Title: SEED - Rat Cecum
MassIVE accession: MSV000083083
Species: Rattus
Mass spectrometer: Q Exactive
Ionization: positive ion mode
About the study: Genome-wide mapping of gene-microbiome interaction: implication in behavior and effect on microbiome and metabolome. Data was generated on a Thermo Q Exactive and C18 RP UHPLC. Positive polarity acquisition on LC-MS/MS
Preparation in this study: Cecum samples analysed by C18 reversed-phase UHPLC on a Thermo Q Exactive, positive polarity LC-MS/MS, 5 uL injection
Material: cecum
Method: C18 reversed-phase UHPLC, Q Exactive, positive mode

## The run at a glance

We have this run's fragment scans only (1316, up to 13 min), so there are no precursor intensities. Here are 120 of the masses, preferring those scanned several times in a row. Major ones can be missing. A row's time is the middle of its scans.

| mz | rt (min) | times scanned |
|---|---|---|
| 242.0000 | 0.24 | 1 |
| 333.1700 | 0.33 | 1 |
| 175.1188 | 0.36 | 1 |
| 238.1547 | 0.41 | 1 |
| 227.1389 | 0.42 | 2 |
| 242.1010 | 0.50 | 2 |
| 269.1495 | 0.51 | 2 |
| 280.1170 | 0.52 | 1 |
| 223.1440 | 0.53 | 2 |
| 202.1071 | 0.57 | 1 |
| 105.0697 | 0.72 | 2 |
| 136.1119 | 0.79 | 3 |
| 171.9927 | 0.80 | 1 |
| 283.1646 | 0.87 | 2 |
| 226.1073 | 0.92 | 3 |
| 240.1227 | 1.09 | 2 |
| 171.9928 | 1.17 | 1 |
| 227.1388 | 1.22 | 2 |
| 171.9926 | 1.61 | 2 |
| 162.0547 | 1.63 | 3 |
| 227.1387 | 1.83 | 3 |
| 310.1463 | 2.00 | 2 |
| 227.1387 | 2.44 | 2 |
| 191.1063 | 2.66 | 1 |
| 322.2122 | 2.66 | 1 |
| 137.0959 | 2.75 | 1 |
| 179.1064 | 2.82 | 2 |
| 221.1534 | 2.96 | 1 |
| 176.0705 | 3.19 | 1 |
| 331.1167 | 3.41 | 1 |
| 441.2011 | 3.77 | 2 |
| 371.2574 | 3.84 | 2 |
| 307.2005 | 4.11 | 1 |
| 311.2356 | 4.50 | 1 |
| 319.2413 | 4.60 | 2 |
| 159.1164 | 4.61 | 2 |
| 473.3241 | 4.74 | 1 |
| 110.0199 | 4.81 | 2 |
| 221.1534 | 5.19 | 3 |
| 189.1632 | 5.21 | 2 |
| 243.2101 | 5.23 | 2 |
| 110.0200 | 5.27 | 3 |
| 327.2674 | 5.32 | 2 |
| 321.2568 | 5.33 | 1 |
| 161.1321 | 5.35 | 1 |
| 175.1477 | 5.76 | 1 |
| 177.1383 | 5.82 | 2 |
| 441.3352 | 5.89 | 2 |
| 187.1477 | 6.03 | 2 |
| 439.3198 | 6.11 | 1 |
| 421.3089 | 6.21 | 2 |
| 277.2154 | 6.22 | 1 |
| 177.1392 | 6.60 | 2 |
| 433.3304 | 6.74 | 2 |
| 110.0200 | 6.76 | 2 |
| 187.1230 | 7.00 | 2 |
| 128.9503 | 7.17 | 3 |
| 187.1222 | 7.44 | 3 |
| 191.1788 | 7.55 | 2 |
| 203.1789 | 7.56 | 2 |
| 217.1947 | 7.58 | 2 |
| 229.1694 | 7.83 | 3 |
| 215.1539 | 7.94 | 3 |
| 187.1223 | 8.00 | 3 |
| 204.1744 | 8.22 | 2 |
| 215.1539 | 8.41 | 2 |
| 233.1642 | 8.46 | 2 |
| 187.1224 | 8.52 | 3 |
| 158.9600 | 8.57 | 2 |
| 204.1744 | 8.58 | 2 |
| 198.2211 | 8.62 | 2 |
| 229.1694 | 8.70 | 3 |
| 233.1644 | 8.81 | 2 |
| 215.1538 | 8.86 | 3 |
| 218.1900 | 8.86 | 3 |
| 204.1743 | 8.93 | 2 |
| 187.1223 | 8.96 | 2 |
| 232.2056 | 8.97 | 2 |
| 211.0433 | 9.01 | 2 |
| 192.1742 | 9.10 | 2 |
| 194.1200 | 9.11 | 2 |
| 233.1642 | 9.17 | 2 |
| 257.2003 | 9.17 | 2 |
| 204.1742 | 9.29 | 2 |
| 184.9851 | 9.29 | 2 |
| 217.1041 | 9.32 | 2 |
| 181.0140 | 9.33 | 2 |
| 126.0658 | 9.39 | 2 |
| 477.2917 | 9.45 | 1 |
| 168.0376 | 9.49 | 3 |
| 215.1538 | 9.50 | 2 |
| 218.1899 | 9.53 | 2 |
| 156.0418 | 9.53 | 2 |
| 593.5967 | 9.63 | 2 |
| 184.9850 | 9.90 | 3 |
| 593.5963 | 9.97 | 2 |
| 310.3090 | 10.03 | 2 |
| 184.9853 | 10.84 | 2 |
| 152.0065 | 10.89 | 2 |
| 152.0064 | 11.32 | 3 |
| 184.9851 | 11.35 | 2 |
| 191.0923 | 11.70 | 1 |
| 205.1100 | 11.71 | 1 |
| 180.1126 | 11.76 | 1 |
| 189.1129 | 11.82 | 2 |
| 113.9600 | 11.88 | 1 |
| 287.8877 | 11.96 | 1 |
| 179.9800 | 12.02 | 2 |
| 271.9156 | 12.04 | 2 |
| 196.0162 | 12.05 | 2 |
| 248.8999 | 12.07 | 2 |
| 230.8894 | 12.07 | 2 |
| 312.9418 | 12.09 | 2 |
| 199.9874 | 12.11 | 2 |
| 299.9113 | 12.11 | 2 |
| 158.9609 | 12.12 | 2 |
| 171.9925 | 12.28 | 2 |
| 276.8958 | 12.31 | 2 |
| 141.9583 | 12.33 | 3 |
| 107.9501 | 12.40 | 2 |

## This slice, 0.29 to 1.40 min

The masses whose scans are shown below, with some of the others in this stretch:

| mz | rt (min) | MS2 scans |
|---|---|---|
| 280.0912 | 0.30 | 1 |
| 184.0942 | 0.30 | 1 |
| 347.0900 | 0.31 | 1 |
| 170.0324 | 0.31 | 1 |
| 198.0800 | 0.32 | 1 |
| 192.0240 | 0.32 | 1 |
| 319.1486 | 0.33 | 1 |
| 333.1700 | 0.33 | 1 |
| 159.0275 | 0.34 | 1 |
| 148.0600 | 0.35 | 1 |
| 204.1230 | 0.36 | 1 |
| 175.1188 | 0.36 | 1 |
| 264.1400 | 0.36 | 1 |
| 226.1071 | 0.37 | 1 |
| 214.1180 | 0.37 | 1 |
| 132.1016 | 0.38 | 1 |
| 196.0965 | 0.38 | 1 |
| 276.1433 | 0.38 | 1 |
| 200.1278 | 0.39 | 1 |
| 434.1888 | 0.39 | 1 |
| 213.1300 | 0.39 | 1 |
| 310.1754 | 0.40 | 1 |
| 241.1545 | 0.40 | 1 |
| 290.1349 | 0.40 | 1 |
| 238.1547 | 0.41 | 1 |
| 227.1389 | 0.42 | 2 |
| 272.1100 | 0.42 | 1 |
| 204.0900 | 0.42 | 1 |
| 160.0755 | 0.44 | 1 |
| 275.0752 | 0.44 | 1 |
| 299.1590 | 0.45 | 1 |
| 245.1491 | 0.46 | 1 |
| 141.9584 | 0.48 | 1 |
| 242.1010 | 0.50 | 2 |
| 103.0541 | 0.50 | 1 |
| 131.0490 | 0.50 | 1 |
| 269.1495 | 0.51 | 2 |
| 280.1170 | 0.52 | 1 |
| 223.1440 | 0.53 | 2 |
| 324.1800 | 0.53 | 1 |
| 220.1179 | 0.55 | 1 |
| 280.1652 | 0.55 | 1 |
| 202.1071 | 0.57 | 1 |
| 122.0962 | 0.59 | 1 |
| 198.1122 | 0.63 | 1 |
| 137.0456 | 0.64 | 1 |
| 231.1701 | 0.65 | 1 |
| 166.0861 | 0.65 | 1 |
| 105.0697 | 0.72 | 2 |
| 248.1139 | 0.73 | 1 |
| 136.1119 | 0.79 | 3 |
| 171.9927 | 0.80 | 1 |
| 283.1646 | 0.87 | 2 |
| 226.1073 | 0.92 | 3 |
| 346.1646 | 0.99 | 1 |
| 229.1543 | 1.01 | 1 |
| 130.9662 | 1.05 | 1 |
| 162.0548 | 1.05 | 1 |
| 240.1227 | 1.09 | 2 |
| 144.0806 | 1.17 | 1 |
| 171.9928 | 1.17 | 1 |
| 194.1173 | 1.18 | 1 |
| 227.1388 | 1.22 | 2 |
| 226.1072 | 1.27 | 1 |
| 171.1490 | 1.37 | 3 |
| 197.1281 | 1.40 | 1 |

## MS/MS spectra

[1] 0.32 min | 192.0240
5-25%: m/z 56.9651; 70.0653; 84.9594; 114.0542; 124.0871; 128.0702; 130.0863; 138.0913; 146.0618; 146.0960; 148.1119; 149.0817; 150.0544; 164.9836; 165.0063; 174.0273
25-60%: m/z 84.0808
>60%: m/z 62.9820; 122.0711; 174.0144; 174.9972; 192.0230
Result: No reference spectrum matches. Formula: undetermined. Precursor loses NH3 to 174.9972, H2O to 174.0144, C5H7NO3 to 62.9820.

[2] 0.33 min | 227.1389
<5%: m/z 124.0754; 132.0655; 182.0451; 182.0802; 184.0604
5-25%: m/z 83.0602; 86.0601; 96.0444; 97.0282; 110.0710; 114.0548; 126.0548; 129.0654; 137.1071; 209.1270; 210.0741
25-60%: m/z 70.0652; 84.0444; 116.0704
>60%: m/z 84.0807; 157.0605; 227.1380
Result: Ion C11H19N2O3+, likely [M+H]+ of C11H18N2O3; structure open. Estimated probability 0.77.
Structure candidates for C11H18N2O3 [M+H]+, most likely first: 0.18 1-(piperidine-2-carbonyl)pyrrolidine-2-carboxylic acid, O=C(O)C1CCCN1C(=O)C1CCCCN1; 0.82 not listed

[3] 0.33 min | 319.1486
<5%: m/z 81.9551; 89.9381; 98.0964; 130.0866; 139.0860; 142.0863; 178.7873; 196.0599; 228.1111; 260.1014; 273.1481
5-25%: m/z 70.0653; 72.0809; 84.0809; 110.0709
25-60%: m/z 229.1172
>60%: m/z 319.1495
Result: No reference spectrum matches. Candidate ion formulas, none certain: C13H23N2O7+, score 0.25. Precursor loses C6H12O6 to 139.0860. Fragments with one fitting formula: 142.0863 C7H12NO2+, 110.0709 C5H8N3+, 84.0809 C5H10N+, 72.0809 C4H10N+, 70.0653 C4H8N+. Often a marker: 110.0709 (histidine immonium), 84.0809 (lysine or pipecolate immonium), 70.0653 (proline immonium); isomers are possible.

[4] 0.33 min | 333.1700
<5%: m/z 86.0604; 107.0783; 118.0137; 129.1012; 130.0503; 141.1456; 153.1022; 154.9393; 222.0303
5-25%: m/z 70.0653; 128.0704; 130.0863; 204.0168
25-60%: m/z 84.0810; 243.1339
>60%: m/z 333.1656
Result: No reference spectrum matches. Formula: undetermined. Fragments with one fitting formula: 153.1022 C8H13N2O+, 130.0863 C6H12NO2+, 128.0704 C6H10NO2+, 84.0810 C5H10N+, 70.0653 C4H8N+. Often a marker: 84.0810 (lysine or pipecolate immonium), 70.0653 (proline immonium); isomers are possible.

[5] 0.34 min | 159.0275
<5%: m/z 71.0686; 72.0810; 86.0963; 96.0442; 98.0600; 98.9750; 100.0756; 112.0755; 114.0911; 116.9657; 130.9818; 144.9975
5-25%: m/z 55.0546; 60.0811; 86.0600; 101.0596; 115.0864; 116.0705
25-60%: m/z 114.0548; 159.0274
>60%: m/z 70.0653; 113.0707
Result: Best ion formula, uncertain: C5H4N4NaO+. Possibly formed in the source. Some main peaks are unassigned, so the spectrum may be mixed.

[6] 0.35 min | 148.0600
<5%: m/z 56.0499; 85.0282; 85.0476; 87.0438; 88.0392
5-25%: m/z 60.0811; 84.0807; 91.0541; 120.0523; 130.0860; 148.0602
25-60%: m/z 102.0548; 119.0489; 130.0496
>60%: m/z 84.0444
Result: [M+H]+ of C5H9NO4: glutamic acid, NC(CCC(=O)O)C(=O)O. Estimated probability 0.94. Class: Carboxylic acids and derivatives.
Structure candidates for C5H9NO4 [M+H]+, most likely first: 0.94 glutamic acid, NC(CCC(=O)O)C(=O)O; 0.06 not listed

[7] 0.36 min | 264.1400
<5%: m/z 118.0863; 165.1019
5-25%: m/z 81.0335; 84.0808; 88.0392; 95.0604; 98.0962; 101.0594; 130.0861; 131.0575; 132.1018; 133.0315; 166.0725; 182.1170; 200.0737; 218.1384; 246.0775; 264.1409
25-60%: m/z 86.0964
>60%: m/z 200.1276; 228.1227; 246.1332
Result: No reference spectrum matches. Formula: undetermined. Fragments with one fitting formula: 98.0962 C6H12N+, 86.0964 C5H12N+, 84.0808 C5H10N+, 81.0335 C5H5O+. Often a marker: 86.0964 (leucine or isoleucine immonium), 84.0808 (lysine or pipecolate immonium); isomers are possible.

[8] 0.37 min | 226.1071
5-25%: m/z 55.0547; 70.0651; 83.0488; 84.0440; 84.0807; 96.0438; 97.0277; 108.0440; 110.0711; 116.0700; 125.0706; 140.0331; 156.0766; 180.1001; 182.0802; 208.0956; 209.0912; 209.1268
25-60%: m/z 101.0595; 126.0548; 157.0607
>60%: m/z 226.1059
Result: Ion C11H16NO4+, likely [M+H]+ of C11H15NO4; structure open. Estimated probability 0.81.

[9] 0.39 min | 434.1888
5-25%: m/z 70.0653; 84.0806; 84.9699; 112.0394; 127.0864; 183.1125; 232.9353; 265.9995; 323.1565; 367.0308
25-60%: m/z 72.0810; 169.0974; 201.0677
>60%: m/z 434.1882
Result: Best ion formula, uncertain: C17H32N5O4S2+. Estimated probability 0.64.

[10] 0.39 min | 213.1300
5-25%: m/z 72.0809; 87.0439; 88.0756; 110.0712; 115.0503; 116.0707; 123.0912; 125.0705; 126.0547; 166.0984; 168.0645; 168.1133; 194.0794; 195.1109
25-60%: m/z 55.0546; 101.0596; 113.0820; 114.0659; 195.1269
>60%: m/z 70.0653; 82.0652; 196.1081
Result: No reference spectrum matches. Formula: undetermined. Fragments with one fitting formula: 55.0546 C4H7+.

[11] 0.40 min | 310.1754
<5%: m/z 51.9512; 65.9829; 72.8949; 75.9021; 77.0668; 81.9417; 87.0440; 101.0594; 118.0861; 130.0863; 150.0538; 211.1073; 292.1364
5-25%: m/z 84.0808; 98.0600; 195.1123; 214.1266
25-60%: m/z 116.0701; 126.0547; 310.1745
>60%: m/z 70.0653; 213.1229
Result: Likely Pro-Pro-Pro, O=C(O)C1CCCN1C(=O)C1CCCN1C(=O)C1CCCN1 or a close isomer (C15H23N3O4, [M+H]+). Estimated probability 0.78.

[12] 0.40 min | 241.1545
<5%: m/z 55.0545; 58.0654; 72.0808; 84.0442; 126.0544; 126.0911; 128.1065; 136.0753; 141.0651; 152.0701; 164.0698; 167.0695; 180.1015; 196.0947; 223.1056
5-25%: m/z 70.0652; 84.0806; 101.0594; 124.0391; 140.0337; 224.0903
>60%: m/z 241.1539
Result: Best ion formula, uncertain: C12H21N2O3+. This scan alone may not settle the call. Estimated probability 0.76.

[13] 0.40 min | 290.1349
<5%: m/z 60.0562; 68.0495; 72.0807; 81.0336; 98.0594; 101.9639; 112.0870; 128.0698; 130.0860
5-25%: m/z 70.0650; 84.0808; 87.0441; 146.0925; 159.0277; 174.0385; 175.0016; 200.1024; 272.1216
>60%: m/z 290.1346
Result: Best ion formula, uncertain: C11H20N3O6+. This scan alone may not settle the call. Estimated probability 0.75.

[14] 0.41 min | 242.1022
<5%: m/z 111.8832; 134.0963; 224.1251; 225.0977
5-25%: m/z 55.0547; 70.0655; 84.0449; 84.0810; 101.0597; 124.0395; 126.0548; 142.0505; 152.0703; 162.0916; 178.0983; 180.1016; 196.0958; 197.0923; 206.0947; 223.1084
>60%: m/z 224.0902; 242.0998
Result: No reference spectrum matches. Formula: undetermined. Fragments with one fitting formula: 152.0703 C8H10NO2+, 126.0548 C6H8NO2+, 124.0395 C6H6NO2+, 101.0597 C5H9O2+, 84.0810 C5H10N+. Often a marker: 84.0810 (lysine or pipecolate immonium); isomers are possible.

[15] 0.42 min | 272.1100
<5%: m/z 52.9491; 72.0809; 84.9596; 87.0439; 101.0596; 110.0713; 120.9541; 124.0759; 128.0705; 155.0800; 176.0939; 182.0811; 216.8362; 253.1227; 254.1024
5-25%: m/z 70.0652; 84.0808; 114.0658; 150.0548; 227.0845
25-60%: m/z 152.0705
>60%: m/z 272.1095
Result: Best ion formula, uncertain: C10H19NNaO6+. This ion alone may not settle the call. Estimated probability 0.88.

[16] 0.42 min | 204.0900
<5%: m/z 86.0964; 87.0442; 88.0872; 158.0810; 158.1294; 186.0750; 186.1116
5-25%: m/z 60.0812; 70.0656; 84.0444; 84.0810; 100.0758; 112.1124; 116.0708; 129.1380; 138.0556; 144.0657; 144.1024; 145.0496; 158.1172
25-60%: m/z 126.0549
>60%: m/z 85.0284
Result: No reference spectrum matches. Formula: undetermined. Fragments with one fitting formula: 112.1124 C7H14N+, 84.0810 C5H10N+, 84.0444 C4H6NO+, 70.0656 C4H8N+, 60.0812 C3H10N+. Often a marker: 84.0810 (lysine or pipecolate immonium), 84.0444 (glutamate or glutamine fragment); isomers are possible.

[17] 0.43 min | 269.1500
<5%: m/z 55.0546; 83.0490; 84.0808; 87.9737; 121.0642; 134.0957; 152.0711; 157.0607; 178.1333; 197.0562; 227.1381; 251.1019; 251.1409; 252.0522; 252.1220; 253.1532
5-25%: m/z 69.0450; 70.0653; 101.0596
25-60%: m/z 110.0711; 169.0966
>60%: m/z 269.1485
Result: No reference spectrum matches. Formula: undetermined. Fragments with one fitting formula: 169.0966 C8H13N2O2+, 110.0711 C5H8N3+, 101.0596 C5H9O2+, 70.0653 C4H8N+, 69.0450 C3H5N2+. Often a marker: 110.0711 (histidine immonium), 70.0653 (proline immonium); isomers are possible.

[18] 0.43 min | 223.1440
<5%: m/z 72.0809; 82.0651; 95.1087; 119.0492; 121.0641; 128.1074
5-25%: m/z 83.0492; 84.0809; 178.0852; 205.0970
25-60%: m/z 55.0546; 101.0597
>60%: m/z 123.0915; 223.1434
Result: Best ion formula, uncertain: C12H19N2O2+. Estimated probability 0.84.

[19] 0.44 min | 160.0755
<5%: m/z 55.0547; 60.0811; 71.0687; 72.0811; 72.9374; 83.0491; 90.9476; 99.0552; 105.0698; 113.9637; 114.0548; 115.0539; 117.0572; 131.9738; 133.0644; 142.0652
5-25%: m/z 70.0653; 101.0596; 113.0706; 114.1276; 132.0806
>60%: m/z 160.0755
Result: Ion C10H10NO+, likely [M+H]+ of C10H9NO; structure open.

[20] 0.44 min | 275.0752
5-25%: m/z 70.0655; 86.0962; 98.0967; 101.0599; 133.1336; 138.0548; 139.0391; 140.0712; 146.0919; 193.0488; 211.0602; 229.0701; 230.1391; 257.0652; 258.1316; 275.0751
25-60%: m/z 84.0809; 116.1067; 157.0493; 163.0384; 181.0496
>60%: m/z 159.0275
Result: [M+Na]+ of C10H12N4O4; best candidate, uncertain: Deoxyinosine, O=c1[nH]cnc2c1ncn2C1CC(O)C(CO)O1. This scan alone may not settle the call. Estimated probability 0.65.
Structure candidates for C10H12N4O4 [M+Na]+, most likely first: 0.65 Deoxyinosine, O=c1[nH]cnc2c1ncn2C1CC(O)C(CO)O1; 0.35 not listed

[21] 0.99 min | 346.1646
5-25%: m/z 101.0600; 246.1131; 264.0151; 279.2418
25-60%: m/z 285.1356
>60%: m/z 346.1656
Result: Best ion formula, uncertain: C19H24NO5+. This scan alone may not settle the call. Estimated probability 0.68.
Structure candidates for C19H23NO5 [M+H]+, most likely first: 0.12 Tretoquinol, COc1cc(CC2NCCc3cc(O)c(O)cc32)cc(OC)c1OC; 0.88 not listed

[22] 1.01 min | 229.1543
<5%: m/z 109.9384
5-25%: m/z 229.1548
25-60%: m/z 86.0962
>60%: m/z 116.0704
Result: Tentatively H-Ile-Pro-OH, CCC(C)C(N)C(=O)N1CCCC1C(=O)O or a related isomer (C11H20N2O3, [M+H]+). Estimated probability 0.53.
Structure candidates for C11H20N2O3 [M+H]+, most likely first: 0.39 H-Ile-Pro-OH, CCC(C)C(N)C(=O)N1CCCC1C(=O)O; 0.17 Leucylproline, CC(C)CC(N)C(=O)N1CCCC1C(=O)O; 0.03 CC=C(NC(=O)C(N)CC(C)C)C(=O)OC (in silico); 0.41 not listed

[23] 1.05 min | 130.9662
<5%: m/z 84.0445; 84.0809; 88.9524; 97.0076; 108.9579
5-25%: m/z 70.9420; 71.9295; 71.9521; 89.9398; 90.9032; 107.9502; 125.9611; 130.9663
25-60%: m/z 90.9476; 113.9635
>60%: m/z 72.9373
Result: Reads as inorganic or metal-containing ion. Estimated probability 0.80.

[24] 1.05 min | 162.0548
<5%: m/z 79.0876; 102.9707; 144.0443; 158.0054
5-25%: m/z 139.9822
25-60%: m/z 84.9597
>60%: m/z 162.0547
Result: The ion is C9H8NO2+. This scan alone may not settle the call.

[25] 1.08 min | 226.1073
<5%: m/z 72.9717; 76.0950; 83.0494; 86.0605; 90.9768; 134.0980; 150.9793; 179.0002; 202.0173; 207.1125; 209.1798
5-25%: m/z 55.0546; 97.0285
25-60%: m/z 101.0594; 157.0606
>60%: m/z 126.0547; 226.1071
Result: Best ion formula, uncertain: C11H16NO4+. Estimated probability 0.63.
Structure candidates for C11H15NO4 [M+H]+, most likely first: 0.35 5-(3-hydroxy-2-methyl-4-oxo-1-pyridinyl)pentanoic acid, Cc1c(O)c(=O)ccn1CCCCC(=O)O; 0.65 not listed

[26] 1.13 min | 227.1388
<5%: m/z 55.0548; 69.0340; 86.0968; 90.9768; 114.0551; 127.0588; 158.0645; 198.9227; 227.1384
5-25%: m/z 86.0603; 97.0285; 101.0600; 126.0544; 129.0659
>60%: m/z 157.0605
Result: [M+H]+ of C11H18N2O3; best candidate, uncertain: pentobarbital, CCCC(C)C1(CC)C(=O)NC(=O)NC1=O. Estimated probability 0.62.
Structure candidates for C11H18N2O3 [M+H]+, most likely first: 0.62 pentobarbital, CCCC(C)C1(CC)C(=O)NC(=O)NC1=O; 0.14 Amobarbital, CCC1(CCC(C)C)C(=O)N=C(O)NC1=O; 0.08 5-ethyl-5-pentan-3-yl-1,3-diazinane-2,4,6-trione, CCC(CC)C1(CC)C(=O)NC(=O)NC1=O; 0.16 not listed

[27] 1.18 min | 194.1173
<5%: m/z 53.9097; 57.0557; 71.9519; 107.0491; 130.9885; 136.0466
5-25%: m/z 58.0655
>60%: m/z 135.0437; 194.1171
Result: [M]+ of C11H16NO2; best candidate, uncertain: (4-carboxyphenyl)methyl-trimethylazanium, C[N+](C)(C)Cc1ccc(C(=O)O)cc1. Estimated probability 0.57.
Structure candidates for C11H16NO2 [M]+, most likely first: 0.57 (4-carboxyphenyl)methyl-trimethylazanium, C[N+](C)(C)Cc1ccc(C(=O)O)cc1; 0.06 (3-carboxyphenyl)methyl-trimethylazanium, C[N+](C)(C)Cc1cccc(C(=O)O)c1; 0.37 not listed

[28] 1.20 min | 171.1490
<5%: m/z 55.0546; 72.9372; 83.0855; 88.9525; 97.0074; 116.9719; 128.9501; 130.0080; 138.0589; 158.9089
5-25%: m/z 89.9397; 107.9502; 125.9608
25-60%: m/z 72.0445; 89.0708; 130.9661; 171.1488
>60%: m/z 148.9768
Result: Best ion formula, uncertain: C9H19N2O+. Some main peaks are unassigned, so the spectrum may be mixed.

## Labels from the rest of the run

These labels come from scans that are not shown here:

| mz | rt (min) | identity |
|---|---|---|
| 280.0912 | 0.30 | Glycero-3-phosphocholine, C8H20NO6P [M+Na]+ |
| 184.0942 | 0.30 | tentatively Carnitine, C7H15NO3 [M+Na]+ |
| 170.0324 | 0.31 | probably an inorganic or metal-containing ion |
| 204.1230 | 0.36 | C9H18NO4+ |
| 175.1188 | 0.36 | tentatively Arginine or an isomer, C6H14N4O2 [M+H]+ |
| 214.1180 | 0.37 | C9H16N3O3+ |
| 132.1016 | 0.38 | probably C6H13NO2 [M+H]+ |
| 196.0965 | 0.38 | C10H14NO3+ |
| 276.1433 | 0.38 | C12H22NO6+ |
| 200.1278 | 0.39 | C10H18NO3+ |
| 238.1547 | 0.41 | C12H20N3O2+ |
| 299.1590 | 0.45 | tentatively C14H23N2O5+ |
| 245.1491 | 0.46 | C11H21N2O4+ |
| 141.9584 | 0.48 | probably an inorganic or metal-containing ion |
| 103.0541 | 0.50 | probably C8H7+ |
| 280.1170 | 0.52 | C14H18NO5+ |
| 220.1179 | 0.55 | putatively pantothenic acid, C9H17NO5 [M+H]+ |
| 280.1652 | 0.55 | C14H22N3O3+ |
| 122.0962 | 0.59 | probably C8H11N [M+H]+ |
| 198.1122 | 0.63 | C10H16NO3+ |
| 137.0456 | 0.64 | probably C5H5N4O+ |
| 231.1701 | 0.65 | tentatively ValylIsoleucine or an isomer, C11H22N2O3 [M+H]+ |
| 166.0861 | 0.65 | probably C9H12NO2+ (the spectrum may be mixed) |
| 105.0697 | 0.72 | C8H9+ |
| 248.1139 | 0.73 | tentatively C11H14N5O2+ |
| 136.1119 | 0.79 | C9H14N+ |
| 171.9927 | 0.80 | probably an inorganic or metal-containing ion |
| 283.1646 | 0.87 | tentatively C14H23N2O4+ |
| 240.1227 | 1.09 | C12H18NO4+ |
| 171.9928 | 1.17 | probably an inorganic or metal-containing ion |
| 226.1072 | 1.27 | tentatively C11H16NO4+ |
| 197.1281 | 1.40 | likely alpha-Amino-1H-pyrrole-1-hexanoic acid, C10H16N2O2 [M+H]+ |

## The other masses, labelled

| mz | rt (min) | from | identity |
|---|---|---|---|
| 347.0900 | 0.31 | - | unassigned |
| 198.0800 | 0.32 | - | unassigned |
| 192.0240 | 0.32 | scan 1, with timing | probably [M+2Na-H]+ of the molecule that gives 148.0600 (glutamic acid) |
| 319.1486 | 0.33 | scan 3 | unassigned |
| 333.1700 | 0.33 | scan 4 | unassigned |
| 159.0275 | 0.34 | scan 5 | tentatively C5H4N4NaO+ (the spectrum may be mixed) |
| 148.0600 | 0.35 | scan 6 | glutamic acid, C5H9NO4 [M+H]+ |
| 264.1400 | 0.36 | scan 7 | unassigned |
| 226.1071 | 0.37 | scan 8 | probably C11H15NO4 [M+H]+ |
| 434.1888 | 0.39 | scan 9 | tentatively C17H32N5O4S2+ |
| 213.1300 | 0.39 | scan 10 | unassigned |
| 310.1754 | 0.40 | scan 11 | likely Pro-Pro-Pro or an isomer, C15H23N3O4 [M+H]+ |
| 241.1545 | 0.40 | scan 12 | tentatively C12H21N2O3+ |
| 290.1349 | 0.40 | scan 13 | tentatively C11H20N3O6+ |
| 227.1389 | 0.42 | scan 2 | probably C11H18N2O3 [M+H]+ |
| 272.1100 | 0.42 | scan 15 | tentatively C10H19NNaO6+ |
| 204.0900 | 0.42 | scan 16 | unassigned |
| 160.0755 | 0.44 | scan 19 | probably C10H9NO [M+H]+ |
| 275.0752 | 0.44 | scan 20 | tentatively Deoxyinosine, C10H12N4O4 [M+Na]+ |
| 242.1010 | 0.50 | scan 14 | unassigned |
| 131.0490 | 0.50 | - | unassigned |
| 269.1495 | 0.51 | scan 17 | unassigned |
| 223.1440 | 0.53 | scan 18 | tentatively C12H19N2O2+ |
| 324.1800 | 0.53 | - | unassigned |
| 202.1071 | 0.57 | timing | probably [M+H-H2O]+ of the molecule that gives 220.1179 (putatively pantothenic acid) |
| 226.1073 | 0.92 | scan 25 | tentatively C11H16NO4+ |
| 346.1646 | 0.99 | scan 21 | tentatively C19H24NO5+ |
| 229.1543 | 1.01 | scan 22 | tentatively H-Ile-Pro-OH or an isomer, C11H20N2O3 [M+H]+ |
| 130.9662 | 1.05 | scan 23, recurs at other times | probably an inorganic or metal-containing ion (perhaps background, or a peak's tail) |
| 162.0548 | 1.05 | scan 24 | probably C9H8NO2+ |
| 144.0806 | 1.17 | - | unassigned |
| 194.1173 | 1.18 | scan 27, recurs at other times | tentatively (4-carboxyphenyl)methyl-trimethylazanium, C11H16NO2 [M]+, usually a lab contaminant (perhaps background, or a peak's tail) |
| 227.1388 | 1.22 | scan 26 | tentatively pentobarbital, C11H18N2O3 [M+H]+ |
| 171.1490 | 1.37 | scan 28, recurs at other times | tentatively C9H19N2O+ (the spectrum may be mixed) (perhaps background, or a peak's tail) |

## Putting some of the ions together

- At 0.35 min, 2 masses probably come from one molecule, glutamic acid (C5H9NO4): 148.0600 [M+H]+ and 192.0240 [M+2Na-H]+.
- At 0.55 min, 2 masses probably come from one molecule, putatively pantothenic acid (C9H17NO5): 220.1179 [M+H]+ and 202.1071 [M+H-H2O]+.